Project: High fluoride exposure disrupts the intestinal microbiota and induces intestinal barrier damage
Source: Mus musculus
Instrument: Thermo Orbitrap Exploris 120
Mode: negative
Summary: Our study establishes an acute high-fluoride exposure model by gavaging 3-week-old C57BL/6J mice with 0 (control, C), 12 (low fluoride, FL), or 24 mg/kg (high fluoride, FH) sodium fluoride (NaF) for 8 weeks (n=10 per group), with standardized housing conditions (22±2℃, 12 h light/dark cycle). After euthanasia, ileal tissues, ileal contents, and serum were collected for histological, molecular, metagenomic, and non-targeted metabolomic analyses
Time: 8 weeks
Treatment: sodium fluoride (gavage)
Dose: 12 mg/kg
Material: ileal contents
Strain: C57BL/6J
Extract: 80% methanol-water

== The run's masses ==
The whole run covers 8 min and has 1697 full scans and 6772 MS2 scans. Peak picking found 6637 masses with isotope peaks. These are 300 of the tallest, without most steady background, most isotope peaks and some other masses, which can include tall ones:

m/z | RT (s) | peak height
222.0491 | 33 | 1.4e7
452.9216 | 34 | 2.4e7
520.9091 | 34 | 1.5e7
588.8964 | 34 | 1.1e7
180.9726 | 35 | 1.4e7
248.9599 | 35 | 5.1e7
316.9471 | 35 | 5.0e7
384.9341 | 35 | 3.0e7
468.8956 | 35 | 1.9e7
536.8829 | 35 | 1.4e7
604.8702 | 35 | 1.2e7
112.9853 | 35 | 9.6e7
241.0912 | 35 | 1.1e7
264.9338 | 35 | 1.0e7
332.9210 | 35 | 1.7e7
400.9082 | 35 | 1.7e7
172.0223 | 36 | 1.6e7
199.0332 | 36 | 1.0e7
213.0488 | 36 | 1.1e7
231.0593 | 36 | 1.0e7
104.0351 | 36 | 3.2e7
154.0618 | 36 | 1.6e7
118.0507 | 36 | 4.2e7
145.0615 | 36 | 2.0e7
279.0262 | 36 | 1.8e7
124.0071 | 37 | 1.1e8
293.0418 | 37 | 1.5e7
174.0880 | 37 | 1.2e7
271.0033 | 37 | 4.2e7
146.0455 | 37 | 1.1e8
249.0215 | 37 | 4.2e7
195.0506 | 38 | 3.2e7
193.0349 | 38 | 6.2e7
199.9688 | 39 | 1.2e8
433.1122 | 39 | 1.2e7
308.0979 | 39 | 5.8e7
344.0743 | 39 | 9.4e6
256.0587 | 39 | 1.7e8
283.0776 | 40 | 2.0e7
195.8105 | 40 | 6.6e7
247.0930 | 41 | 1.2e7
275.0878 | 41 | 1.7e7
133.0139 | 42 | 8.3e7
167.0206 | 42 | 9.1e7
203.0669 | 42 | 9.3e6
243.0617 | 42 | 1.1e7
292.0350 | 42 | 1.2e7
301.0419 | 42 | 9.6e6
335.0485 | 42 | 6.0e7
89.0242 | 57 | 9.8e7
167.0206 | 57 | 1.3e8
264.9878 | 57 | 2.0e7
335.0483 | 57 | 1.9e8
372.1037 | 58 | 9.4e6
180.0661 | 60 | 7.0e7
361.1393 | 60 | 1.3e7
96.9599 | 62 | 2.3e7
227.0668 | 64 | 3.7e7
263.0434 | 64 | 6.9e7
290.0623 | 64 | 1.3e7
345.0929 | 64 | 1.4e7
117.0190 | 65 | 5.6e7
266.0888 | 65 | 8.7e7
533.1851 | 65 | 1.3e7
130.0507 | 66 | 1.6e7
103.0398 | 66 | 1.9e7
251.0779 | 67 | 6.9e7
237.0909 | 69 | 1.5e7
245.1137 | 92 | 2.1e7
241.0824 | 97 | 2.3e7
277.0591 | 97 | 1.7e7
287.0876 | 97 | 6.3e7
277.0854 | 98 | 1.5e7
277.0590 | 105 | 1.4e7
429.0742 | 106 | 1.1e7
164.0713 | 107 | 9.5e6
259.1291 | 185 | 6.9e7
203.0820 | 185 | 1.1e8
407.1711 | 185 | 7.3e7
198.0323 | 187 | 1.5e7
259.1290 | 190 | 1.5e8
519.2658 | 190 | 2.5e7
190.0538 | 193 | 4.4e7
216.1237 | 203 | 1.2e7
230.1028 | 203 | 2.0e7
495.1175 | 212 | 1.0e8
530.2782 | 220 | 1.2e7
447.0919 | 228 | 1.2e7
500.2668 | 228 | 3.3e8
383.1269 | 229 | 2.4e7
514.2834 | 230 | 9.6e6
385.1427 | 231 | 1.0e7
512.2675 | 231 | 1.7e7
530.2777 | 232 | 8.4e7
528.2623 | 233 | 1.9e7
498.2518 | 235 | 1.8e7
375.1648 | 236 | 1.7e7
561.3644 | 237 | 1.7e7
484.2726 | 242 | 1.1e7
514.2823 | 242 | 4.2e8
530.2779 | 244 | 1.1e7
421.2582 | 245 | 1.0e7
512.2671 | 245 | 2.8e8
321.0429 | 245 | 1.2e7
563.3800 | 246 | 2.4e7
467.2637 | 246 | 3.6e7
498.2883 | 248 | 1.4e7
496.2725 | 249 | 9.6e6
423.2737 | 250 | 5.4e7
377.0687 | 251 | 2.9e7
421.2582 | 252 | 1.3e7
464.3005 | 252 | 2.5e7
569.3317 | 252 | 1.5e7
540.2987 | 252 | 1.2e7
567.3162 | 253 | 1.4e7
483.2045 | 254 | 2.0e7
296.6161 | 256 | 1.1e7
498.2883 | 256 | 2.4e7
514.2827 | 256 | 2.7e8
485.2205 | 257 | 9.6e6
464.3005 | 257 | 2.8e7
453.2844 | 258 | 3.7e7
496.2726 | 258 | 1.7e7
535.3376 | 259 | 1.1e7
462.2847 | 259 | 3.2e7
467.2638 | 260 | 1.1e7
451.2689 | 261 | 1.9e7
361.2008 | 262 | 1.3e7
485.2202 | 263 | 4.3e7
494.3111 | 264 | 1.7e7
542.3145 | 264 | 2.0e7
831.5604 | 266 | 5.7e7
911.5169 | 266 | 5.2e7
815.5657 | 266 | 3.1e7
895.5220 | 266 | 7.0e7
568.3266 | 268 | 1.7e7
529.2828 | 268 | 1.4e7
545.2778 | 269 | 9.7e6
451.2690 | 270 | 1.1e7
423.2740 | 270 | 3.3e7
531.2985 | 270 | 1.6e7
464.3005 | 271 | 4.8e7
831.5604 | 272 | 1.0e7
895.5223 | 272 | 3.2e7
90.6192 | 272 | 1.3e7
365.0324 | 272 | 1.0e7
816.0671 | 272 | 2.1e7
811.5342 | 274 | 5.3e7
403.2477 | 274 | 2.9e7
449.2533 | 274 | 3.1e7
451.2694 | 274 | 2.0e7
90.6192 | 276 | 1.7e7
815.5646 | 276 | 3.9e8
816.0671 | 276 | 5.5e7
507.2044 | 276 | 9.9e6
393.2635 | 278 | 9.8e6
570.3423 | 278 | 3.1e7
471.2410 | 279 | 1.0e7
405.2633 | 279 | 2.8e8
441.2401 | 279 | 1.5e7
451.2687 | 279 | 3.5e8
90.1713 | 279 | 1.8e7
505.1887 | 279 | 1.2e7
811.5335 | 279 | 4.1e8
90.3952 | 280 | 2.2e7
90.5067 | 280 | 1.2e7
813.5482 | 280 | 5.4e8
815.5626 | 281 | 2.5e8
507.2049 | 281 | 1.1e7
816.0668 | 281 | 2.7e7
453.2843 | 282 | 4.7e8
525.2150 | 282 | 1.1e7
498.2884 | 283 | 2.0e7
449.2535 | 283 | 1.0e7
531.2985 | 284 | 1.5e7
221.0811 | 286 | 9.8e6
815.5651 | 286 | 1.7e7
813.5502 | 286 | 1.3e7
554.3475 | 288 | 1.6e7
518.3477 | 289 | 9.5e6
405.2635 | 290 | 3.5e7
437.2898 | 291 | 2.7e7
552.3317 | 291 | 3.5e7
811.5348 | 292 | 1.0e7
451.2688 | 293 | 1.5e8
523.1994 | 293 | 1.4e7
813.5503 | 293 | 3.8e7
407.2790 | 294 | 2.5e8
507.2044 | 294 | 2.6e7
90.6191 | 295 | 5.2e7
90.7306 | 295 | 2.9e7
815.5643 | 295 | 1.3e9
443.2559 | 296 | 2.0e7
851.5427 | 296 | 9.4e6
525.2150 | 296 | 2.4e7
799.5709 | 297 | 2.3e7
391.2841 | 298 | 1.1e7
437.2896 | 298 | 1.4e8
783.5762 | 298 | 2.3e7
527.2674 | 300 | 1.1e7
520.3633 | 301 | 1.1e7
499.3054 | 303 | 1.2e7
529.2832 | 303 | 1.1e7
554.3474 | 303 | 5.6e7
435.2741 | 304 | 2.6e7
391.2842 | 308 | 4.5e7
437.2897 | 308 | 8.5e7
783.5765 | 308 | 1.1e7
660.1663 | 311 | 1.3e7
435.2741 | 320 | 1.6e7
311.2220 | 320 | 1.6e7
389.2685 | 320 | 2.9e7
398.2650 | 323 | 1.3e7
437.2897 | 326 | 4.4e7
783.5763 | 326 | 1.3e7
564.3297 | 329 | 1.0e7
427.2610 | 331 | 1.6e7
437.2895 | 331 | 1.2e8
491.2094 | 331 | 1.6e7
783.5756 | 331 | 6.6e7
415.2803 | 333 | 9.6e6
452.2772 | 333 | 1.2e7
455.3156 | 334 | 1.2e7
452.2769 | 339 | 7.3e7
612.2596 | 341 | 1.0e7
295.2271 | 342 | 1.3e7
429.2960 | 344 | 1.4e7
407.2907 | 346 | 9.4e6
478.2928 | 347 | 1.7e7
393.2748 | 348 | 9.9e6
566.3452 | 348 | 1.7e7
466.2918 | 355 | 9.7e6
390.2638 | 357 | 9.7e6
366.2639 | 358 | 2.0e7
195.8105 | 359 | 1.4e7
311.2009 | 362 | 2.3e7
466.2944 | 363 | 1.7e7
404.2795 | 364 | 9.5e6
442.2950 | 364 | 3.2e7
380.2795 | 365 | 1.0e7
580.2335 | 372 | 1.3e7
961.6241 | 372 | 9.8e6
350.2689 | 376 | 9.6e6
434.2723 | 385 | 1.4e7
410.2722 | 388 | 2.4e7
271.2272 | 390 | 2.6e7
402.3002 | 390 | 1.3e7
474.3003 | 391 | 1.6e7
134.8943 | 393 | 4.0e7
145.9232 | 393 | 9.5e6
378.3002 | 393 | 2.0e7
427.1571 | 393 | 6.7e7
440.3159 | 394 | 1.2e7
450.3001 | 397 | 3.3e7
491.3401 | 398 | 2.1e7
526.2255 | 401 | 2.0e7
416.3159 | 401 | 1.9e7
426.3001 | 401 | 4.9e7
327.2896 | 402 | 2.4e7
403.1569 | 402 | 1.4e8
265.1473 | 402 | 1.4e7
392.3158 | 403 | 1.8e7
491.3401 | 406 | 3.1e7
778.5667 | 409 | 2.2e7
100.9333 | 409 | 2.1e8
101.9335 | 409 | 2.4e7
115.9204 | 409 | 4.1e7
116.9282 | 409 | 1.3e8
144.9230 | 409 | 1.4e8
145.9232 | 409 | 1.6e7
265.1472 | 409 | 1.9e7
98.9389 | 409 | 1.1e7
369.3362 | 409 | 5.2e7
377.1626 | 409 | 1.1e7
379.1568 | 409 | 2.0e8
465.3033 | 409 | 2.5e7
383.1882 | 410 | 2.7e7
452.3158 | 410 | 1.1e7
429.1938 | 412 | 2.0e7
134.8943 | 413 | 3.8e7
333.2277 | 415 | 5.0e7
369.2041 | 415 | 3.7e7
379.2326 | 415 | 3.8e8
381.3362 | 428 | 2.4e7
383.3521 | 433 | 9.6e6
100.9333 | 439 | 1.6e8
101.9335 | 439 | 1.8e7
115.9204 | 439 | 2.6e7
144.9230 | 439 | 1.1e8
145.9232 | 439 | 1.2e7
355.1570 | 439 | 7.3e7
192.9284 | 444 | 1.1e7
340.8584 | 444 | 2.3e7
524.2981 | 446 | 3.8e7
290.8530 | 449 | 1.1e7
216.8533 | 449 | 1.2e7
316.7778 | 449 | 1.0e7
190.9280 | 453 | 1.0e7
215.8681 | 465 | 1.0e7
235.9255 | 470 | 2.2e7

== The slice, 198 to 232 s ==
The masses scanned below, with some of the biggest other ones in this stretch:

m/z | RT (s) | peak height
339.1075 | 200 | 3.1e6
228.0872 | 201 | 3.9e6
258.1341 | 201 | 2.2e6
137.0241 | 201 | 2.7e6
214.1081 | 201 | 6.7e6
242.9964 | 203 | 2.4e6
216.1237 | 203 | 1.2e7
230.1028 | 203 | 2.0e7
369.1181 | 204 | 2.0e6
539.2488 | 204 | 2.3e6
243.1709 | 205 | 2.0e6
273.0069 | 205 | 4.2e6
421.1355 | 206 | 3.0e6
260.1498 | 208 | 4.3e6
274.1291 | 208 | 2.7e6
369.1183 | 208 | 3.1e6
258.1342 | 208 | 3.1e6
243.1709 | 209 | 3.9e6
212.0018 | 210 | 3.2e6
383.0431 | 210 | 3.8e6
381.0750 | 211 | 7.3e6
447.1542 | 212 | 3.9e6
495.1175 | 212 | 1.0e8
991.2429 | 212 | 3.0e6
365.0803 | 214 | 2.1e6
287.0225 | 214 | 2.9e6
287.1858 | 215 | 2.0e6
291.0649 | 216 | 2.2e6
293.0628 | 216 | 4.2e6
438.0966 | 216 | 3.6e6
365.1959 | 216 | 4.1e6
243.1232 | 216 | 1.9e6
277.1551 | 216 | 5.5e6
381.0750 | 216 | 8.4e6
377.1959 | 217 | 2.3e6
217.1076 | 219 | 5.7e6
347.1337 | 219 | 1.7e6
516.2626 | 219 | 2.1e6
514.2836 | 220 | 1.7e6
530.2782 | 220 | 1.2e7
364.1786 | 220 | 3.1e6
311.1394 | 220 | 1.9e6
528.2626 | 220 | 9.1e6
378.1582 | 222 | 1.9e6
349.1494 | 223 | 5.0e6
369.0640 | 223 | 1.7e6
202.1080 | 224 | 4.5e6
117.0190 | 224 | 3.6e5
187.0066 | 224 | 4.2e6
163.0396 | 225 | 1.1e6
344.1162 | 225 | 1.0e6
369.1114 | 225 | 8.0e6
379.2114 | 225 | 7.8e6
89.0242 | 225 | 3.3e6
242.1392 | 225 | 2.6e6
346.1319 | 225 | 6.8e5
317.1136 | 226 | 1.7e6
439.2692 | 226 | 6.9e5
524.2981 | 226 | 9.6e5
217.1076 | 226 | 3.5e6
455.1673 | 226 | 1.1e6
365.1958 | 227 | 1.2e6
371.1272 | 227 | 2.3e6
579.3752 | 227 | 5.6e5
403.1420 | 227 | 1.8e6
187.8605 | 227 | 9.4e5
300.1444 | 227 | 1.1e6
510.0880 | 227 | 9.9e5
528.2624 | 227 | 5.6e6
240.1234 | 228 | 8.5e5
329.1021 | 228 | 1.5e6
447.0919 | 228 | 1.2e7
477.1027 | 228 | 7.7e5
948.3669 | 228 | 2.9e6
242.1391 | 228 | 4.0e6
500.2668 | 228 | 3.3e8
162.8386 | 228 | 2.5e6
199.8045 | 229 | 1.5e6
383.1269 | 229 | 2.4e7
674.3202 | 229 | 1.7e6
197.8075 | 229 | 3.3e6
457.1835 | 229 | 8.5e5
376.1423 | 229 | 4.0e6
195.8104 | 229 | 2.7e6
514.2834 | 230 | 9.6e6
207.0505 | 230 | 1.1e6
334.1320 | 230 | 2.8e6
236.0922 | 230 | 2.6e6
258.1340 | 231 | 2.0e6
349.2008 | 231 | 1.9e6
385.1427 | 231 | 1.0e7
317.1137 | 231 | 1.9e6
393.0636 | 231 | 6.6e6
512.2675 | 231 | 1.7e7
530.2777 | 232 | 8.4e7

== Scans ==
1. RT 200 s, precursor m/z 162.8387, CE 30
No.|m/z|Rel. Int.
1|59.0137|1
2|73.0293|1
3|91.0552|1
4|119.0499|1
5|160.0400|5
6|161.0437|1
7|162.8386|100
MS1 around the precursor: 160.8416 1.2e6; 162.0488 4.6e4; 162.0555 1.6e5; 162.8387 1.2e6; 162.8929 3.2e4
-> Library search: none. No confident formula.

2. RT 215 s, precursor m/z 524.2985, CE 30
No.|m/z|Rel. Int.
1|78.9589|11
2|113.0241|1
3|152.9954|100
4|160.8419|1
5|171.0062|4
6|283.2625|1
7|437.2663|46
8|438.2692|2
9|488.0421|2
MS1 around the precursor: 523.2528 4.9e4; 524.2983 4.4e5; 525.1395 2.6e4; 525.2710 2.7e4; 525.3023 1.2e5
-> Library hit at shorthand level: LPS 18:0 | C24H48NO9P | [M-H]-. Branching and the place of the chain on the backbone are not determined. Belongs to lysophosphatidylserine.
Peak assignments:
437.2663 C21H42O7P- (C3H5NO2 lost)
171.0062 C3H8O6P-
152.9954 C3H6O5P-
78.9589 O3P-

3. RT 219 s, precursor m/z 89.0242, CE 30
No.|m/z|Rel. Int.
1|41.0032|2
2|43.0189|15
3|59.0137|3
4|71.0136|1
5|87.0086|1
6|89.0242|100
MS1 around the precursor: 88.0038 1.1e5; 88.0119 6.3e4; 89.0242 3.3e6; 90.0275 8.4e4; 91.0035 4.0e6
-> The ion is C3H5O3-.
Peak assignments:
89.0242 precursor
71.0136 C3H3O2- (H2O lost)
59.0137 C2H3O2- (CH2O lost)
43.0189 C2H3O- (CH2O2 lost)
41.0032 C2HO- (CH4O2 lost)

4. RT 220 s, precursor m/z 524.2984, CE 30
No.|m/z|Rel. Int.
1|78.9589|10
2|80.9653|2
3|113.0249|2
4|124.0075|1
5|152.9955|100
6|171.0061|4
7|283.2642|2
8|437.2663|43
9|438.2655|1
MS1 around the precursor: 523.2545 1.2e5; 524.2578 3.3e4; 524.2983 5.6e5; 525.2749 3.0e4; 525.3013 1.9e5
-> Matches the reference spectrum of LPS 18:0: C24H48NO9P, ion [M-H]-.
Peak assignments:
437.2663 C21H42O7P- (C3H5NO2 lost)
283.2642 C18H35O2-
171.0061 C3H8O6P-
152.9955 C3H6O5P-
78.9589 O3P-

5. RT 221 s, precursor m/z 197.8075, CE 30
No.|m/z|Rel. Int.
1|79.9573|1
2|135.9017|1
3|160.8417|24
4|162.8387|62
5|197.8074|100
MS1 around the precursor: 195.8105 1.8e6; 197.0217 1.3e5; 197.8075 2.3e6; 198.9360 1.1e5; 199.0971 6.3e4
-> Reads as inorganic or metal-containing ion.

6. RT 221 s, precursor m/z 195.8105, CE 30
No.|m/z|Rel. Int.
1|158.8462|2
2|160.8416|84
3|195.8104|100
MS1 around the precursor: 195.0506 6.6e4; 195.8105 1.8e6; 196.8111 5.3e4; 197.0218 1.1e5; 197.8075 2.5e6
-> Reads as inorganic or metal-containing ion.

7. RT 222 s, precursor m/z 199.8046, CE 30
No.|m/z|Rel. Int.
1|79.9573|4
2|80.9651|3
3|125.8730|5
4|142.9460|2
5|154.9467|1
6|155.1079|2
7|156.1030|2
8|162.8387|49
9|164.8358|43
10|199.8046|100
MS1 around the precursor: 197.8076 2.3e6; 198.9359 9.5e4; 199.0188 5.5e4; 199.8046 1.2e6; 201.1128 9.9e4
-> Reads as inorganic or metal-containing ion.

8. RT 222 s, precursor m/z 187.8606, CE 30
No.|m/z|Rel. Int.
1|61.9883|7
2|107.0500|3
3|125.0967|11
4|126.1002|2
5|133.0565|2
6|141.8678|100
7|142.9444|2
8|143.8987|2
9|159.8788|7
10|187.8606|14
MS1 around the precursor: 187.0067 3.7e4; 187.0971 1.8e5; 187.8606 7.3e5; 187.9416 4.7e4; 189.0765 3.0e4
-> Reads as inorganic or metal-containing ion.

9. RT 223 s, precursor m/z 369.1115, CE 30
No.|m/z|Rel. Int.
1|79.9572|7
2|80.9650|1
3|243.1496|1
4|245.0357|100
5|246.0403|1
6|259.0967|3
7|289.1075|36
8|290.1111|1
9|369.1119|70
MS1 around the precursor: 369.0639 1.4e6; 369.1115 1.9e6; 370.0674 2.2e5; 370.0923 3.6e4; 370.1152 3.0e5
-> Level 4: C16H22N2O6S | [M-H]-.
Peak assignments:
369.1119 precursor
289.1075 C16H17O5- (H4N2OS lost)
245.0357 C9H11NO5S-•

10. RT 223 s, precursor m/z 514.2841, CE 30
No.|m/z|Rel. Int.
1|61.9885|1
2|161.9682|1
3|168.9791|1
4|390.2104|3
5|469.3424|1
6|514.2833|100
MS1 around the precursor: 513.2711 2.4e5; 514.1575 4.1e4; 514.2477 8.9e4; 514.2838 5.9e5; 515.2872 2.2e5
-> Best ion formula, uncertain: C26H44NO7S-. A better scan would help confirm this.

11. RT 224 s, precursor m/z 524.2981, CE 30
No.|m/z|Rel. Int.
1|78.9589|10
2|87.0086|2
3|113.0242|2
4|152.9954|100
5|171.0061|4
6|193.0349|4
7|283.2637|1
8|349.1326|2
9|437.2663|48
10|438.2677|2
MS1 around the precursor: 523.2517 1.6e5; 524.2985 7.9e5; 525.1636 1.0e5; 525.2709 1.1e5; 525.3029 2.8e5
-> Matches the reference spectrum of LPS 18:0: C24H48NO9P, ion [M-H]-.
Peak assignments:
437.2663 C21H42O7P- (C3H5NO2 lost)
283.2637 C18H35O2-
171.0061 C3H8O6P-
152.9954 C3H6O5P-
78.9589 O3P-

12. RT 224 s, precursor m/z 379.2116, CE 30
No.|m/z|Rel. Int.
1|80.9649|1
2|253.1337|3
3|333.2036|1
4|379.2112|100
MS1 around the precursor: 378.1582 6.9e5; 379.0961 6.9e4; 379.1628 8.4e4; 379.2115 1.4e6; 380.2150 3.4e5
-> Best ion formula, uncertain: C21H31O6-. A better scan would help confirm this.

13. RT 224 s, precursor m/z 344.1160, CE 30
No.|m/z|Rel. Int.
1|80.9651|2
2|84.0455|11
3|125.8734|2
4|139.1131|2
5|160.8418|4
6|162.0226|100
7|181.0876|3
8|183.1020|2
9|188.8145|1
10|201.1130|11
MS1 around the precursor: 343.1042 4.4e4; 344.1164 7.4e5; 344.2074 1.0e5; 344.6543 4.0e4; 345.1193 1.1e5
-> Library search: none. Formula candidates: C15H22NO6S- 0.85. The first would be C15H23NO6S as [M-H]-. Assuming C15H22NO6S-: peaks explained: 201.1130 C10H17O4-, 162.0226 C5H8NO3S-, 84.0455 C4H6NO-.

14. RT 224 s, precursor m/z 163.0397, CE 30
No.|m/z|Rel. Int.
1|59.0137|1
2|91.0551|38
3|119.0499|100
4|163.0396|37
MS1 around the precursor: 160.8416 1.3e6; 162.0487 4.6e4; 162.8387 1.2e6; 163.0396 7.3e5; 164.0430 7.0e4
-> C9H7O3-; most likely C9H8O3 as [M-H]-. No structure assigned.
Candidates for C9H8O3 [M-H]-, with the chance of each:
0.12 Phenylpyruvic acid, O=C(O)C(=O)Cc1ccccc1
0.04 2-Acetylbenzoic acid, CC(=O)c1ccccc1C(=O)O
0.04 3-hydroxycinnamic acid, O=C(O)C=Cc1cccc(O)c1
0.80 not listed
Peak assignments:
163.0396 precursor
119.0499 C8H7O- (CO2 lost)
91.0551 C7H7- (C2O3 lost)

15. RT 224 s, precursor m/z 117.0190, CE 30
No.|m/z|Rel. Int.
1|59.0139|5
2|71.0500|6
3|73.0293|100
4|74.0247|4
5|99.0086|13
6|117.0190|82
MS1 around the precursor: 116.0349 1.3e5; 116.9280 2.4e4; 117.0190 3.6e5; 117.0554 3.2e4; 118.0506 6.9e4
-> The ion is C4H5O4-.
Peak assignments:
117.0190 precursor
99.0086 C4H3O3- (H2O lost)
73.0293 C3H5O2- (CO2 lost)
59.0139 C2H3O2- (C2H2O2 lost)

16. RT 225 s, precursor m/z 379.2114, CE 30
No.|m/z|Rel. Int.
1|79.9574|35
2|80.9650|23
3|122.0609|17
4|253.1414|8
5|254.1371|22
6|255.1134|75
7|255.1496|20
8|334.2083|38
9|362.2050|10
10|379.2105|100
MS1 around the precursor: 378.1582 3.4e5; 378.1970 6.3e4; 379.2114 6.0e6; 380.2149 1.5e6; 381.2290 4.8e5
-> The ion is C21H31O6-. A better scan would help confirm this. Much of the strong signal is not assigned to this ion.

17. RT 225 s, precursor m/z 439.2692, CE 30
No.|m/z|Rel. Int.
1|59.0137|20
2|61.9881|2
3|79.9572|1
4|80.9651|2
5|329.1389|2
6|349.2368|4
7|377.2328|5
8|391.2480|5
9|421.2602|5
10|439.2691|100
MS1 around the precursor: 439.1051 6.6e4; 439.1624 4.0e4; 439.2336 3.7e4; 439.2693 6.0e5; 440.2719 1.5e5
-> The ion is C24H39O7-.
Peak assignments:
439.2691 precursor
391.2480 C23H35O5- (CH4O2 lost)
377.2328 C22H33O5- (C2H6O2 lost)
349.2368 C21H33O4- (C3H6O3 lost)
59.0137 C2H3O2-

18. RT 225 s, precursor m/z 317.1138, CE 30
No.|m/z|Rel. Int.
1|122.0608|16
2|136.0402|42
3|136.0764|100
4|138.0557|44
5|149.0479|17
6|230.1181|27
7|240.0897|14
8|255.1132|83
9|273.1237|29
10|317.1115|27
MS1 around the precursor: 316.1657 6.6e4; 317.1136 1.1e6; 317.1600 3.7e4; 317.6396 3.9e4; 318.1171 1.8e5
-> C16H17N2O5-; most likely C16H18N2O5 as [M-H]-. No structure assigned.
Candidates for C16H18N2O5 [M-H]-, with the chance of each:
0.16 C=CC1=C(C)C(=O)NC1(O)C=C1NC(=O)C(CCC(=O)O)=C1C
0.11 C=CC1=C(C)C(O)(C=C2NC(=O)C(CCC(=O)O)=C2C)NC1=O
0.05 C=CC1=C(C)C(=CC2(O)NC(=O)C(CCC(=O)O)=C2C)NC1=O
0.68 not listed
Peak assignments:
317.1115 precursor
273.1237 C15H17N2O3- (CO2 lost)
255.1132 C15H15N2O2- (CH2O3 lost)
240.0897 C14H12N2O2-•
230.1181 C14H16NO2- (C2HNO3 lost)
149.0479 C8H7NO2-•
138.0557 C7H8NO2-
136.0764 C8H10NO-
136.0402 C7H6NO2-
122.0608 C7H8NO-

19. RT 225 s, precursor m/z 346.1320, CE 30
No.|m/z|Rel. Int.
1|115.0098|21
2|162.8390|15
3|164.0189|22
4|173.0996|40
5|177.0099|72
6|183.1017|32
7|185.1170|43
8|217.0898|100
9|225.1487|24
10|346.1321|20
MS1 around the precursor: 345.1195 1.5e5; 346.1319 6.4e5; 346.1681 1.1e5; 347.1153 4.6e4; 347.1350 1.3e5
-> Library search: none. No confident formula. Mass differences fit C5H7NO3 to 217.0898.

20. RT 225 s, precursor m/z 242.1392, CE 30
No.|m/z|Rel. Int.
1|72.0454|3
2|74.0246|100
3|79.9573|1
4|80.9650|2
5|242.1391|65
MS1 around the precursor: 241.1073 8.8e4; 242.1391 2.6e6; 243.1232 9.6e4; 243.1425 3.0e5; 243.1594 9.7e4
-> C12H20NO4-; most likely C12H21NO4 as [M-H]-. No structure assigned. Class: Carboxylic acids and derivatives.
Peak assignments:
242.1391 precursor
74.0246 C2H4NO2-

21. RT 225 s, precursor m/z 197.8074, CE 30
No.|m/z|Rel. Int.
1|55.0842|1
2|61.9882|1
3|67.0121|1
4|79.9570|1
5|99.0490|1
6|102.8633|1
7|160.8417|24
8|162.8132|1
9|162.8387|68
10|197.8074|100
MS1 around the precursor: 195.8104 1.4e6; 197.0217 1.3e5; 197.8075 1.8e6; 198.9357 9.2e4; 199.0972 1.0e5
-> Reads as inorganic or metal-containing ion. A better scan would help confirm this.

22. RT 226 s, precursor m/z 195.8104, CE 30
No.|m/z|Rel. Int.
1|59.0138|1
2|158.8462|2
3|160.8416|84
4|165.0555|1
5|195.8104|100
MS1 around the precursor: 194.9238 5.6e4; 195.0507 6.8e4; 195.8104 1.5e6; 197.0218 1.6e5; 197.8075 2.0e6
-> Reads as inorganic or metal-containing ion. A better scan would help confirm this.

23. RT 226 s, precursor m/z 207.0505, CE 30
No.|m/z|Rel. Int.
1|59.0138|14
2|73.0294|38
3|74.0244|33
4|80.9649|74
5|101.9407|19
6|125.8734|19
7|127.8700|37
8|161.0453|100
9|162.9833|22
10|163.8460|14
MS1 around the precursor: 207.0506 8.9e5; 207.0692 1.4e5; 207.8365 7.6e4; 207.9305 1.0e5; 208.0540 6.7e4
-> The ion is C7H11O7-. Much of the strong signal is not assigned to this ion.

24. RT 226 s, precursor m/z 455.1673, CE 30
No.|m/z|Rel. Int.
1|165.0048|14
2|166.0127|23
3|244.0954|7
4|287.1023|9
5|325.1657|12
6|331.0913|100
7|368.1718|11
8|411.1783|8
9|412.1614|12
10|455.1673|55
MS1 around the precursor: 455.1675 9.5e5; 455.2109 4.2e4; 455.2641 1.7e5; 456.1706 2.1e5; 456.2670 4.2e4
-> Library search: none. No confident formula. Mass differences fit HNCO to 412.1614.

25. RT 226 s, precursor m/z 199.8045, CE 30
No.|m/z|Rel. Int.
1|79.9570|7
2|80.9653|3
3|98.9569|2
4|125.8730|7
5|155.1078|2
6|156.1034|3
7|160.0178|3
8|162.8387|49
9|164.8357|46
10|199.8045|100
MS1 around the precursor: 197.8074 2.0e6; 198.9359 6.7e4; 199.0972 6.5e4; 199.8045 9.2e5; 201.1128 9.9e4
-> Reads as inorganic or metal-containing ion.

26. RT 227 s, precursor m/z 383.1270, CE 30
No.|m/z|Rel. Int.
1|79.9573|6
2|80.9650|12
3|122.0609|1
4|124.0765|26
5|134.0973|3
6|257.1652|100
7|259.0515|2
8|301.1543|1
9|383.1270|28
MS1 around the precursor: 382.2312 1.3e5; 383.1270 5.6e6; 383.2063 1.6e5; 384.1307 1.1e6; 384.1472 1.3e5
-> Best formula C17H24N2O6S as [M-H]-; not identified further.
Peak assignments:
383.1270 precursor
257.1652 C16H21N2O-
124.0765 C7H10NO-
80.9650 HO3S-

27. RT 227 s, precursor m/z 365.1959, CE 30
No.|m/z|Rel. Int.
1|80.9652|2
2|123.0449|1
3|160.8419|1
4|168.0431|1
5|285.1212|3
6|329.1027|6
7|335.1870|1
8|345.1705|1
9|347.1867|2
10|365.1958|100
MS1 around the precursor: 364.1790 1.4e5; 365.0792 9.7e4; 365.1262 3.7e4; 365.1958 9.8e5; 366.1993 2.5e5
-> Best ion formula, uncertain: C20H29O6-. Another ion of the same compound would help confirm this.

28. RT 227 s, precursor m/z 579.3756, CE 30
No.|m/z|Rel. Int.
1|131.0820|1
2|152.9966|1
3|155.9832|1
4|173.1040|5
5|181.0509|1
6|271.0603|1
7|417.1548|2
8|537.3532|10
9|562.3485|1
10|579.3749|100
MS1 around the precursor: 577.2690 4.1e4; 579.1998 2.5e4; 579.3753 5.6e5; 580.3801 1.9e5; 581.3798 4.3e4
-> C30H51N4O7-; most likely C30H52N4O7 as [M-H]-. No structure assigned. Class: Steroids and steroid derivatives.
Peak assignments:
579.3749 precursor
562.3485 C30H48N3O7- (NH3 lost)
537.3532 C29H49N2O7- (CH2N2 lost)
271.0603 C15H11O5-
173.1040 C6H13N4O2-
131.0820 C5H11N2O2-

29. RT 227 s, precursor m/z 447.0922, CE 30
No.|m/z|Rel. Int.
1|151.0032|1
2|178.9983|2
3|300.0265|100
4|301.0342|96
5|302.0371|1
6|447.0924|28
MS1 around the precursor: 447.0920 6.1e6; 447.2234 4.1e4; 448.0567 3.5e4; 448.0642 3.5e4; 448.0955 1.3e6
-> The ion is C21H19O11-. Class: Flavonoids.
Peak assignments:
447.0924 precursor
301.0342 C15H9O7-
300.0265 C15H8O7-•

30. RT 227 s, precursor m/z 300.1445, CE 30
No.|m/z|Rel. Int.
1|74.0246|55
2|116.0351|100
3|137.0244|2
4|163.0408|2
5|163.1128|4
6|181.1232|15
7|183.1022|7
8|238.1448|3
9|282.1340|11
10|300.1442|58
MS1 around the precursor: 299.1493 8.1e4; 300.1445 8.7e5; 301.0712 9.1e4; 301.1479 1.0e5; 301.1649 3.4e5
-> C14H22NO6-; most likely C14H23NO6 as [M-H]-. No structure assigned.
Peak assignments:
300.1442 precursor
282.1340 C14H20NO5- (H2O lost)
183.1022 C10H15O3-
181.1232 C11H17O2-
116.0351 C4H6NO3-
74.0246 C2H4NO2-

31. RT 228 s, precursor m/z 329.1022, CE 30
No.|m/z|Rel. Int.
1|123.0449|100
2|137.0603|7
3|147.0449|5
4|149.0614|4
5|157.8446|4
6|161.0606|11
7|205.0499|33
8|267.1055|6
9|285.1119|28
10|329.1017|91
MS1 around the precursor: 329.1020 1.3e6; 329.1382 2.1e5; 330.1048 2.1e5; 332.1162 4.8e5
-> The ion is C18H17O6-.
Peak assignments:
329.1017 precursor
285.1119 C17H17O4- (CO2 lost)
205.0499 C11H9O4-
161.0606 C10H9O2-
147.0449 C9H7O2-
137.0603 C8H9O2-
123.0449 C7H7O2-

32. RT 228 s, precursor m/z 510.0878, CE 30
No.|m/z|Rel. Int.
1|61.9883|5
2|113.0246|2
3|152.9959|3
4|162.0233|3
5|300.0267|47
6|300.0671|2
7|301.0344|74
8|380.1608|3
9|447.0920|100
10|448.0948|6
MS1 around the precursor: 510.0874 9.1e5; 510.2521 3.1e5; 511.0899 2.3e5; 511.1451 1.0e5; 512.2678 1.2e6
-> Best ion formula, uncertain: C21H20NO14-.
Peak assignments:
301.0344 C15H9O7-
300.0267 C15H8O7-•

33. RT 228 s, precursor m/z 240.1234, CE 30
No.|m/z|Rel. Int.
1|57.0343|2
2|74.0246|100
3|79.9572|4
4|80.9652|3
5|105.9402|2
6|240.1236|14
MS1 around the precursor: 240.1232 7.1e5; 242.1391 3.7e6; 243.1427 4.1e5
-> C12H18NO4-; most likely C12H19NO4 as [M-H]-. No structure assigned. Class: Carboxylic acids and derivatives.
Peak assignments:
240.1236 precursor
74.0246 C2H4NO2-

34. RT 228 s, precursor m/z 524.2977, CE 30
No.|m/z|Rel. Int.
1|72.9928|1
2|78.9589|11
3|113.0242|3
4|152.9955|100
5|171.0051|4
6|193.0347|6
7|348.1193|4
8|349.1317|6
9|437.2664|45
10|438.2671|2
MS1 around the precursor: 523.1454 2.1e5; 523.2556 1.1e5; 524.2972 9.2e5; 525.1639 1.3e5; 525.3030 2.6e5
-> LPS 18:0, C24H48NO9P, [M-H]- (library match).
Peak assignments:
437.2664 C21H42O7P- (C3H5NO2 lost)
171.0051 C3H8O6P-
152.9955 C3H6O5P-
78.9589 O3P-

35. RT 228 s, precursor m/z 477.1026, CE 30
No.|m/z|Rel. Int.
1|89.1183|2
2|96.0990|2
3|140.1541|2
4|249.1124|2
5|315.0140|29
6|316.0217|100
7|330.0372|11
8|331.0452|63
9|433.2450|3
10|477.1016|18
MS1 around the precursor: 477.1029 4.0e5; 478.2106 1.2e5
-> The ion is C22H21O12-. Class: Flavonoids.
Peak assignments:
477.1016 precursor
331.0452 C16H11O8-
330.0372 C16H10O8-•
316.0217 C15H8O8-•

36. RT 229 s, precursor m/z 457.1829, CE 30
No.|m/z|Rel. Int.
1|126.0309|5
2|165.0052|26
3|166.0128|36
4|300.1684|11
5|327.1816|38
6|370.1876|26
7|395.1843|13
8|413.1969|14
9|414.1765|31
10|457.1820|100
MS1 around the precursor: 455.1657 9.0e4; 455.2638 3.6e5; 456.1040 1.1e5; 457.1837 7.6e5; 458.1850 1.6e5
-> C21H25N6O6- fits the precursor's mass; [M-H]- of C21H26N6O6. Structure not assigned.
Peak assignments:
457.1820 precursor
414.1765 C20H24N5O5- (HNCO lost)
370.1876 C19H24N5O3- (C2HNO3 lost)
327.1816 C18H23N4O2-
126.0309 C4H4N3O2-

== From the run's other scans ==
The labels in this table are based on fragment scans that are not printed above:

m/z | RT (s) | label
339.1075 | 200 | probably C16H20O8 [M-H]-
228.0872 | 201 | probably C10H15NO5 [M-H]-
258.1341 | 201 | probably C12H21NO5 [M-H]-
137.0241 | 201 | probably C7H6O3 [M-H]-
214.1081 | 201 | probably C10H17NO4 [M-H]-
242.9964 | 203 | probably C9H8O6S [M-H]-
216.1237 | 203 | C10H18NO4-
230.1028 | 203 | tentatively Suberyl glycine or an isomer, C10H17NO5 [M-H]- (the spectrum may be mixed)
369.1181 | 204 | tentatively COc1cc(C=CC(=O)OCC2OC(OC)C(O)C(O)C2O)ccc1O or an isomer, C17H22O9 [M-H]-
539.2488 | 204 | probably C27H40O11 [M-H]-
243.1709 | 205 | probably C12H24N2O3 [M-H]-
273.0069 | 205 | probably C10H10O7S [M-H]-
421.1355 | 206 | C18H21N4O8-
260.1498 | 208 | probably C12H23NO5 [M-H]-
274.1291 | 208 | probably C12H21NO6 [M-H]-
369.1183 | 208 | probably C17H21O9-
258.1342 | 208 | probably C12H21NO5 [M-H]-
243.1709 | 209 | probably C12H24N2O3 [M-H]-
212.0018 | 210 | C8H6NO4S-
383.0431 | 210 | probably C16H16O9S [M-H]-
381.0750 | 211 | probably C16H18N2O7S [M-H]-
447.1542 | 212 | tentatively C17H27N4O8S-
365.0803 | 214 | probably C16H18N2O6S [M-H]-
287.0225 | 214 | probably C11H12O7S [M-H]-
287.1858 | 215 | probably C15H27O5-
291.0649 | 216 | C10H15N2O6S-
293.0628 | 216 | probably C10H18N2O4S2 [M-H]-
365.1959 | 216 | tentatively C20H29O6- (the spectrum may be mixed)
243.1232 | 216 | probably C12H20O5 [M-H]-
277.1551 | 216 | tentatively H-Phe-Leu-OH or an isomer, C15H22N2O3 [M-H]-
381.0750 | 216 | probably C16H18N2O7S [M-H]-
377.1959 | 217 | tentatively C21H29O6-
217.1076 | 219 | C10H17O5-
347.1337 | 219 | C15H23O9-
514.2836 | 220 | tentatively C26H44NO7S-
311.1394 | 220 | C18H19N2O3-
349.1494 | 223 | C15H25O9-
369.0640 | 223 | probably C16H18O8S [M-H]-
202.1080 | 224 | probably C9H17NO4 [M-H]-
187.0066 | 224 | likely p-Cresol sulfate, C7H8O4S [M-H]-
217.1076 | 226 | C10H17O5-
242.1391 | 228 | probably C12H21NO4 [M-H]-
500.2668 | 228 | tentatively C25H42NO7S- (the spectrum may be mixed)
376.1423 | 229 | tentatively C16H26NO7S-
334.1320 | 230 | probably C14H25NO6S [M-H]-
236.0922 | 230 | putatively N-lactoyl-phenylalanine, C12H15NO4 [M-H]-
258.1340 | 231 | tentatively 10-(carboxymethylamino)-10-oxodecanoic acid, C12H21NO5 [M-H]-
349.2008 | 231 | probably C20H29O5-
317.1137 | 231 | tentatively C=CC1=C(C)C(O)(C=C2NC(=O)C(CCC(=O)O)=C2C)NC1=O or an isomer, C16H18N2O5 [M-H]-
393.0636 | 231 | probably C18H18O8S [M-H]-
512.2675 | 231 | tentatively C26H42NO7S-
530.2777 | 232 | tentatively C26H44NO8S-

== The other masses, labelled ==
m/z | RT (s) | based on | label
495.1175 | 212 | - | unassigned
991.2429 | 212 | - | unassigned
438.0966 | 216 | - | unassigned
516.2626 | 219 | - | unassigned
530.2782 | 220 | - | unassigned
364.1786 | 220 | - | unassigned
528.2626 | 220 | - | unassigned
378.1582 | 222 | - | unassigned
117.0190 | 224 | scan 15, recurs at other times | C4H5O4- (perhaps background, or a peak's tail)
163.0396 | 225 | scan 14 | probably C9H8O3 [M-H]-
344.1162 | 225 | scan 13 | unassigned
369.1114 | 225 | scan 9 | probably C16H22N2O6S [M-H]-
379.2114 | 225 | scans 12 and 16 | tentatively C21H31O6-
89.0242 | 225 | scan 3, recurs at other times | C3H5O3- (perhaps background, or a peak's tail)
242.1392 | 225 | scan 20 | probably C12H21NO4 [M-H]-
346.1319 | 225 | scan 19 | unassigned
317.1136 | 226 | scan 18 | probably C16H18N2O5 [M-H]-
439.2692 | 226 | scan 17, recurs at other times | C24H39O7- (perhaps background, or a peak's tail)
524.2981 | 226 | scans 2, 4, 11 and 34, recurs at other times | putatively LPS 18:0, C24H48NO9P [M-H]- (perhaps background, or a peak's tail)
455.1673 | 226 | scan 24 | unassigned
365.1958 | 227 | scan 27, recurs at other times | tentatively C20H29O6- (perhaps background, or a peak's tail)
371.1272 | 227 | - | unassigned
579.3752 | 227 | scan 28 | probably C30H52N4O7 [M-H]-
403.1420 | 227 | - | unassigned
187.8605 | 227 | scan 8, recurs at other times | probably an inorganic or metal-containing ion (perhaps background, or a peak's tail)
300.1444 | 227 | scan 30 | probably C14H23NO6 [M-H]-
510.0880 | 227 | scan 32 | tentatively C21H20NO14-
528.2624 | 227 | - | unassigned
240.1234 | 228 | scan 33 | probably C12H19NO4 [M-H]-
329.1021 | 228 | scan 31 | C18H17O6-
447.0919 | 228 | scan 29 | C21H19O11-
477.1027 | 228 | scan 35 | C22H21O12-
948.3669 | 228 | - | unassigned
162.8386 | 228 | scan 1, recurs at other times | unassigned (perhaps background, or a peak's tail)
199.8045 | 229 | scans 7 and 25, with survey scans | probably an isotope peak of 197.8075
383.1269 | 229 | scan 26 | probably C17H24N2O6S [M-H]-
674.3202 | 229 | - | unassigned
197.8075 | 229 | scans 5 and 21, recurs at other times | probably an inorganic or metal-containing ion (perhaps background, or a peak's tail)
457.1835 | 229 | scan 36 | probably C21H26N6O6 [M-H]-
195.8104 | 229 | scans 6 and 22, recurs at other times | probably an inorganic or metal-containing ion (perhaps background, or a peak's tail)
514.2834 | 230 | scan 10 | tentatively C26H44NO7S-
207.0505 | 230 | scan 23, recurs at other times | probably C7H11O7- (the spectrum may be mixed) (perhaps background, or a peak's tail)
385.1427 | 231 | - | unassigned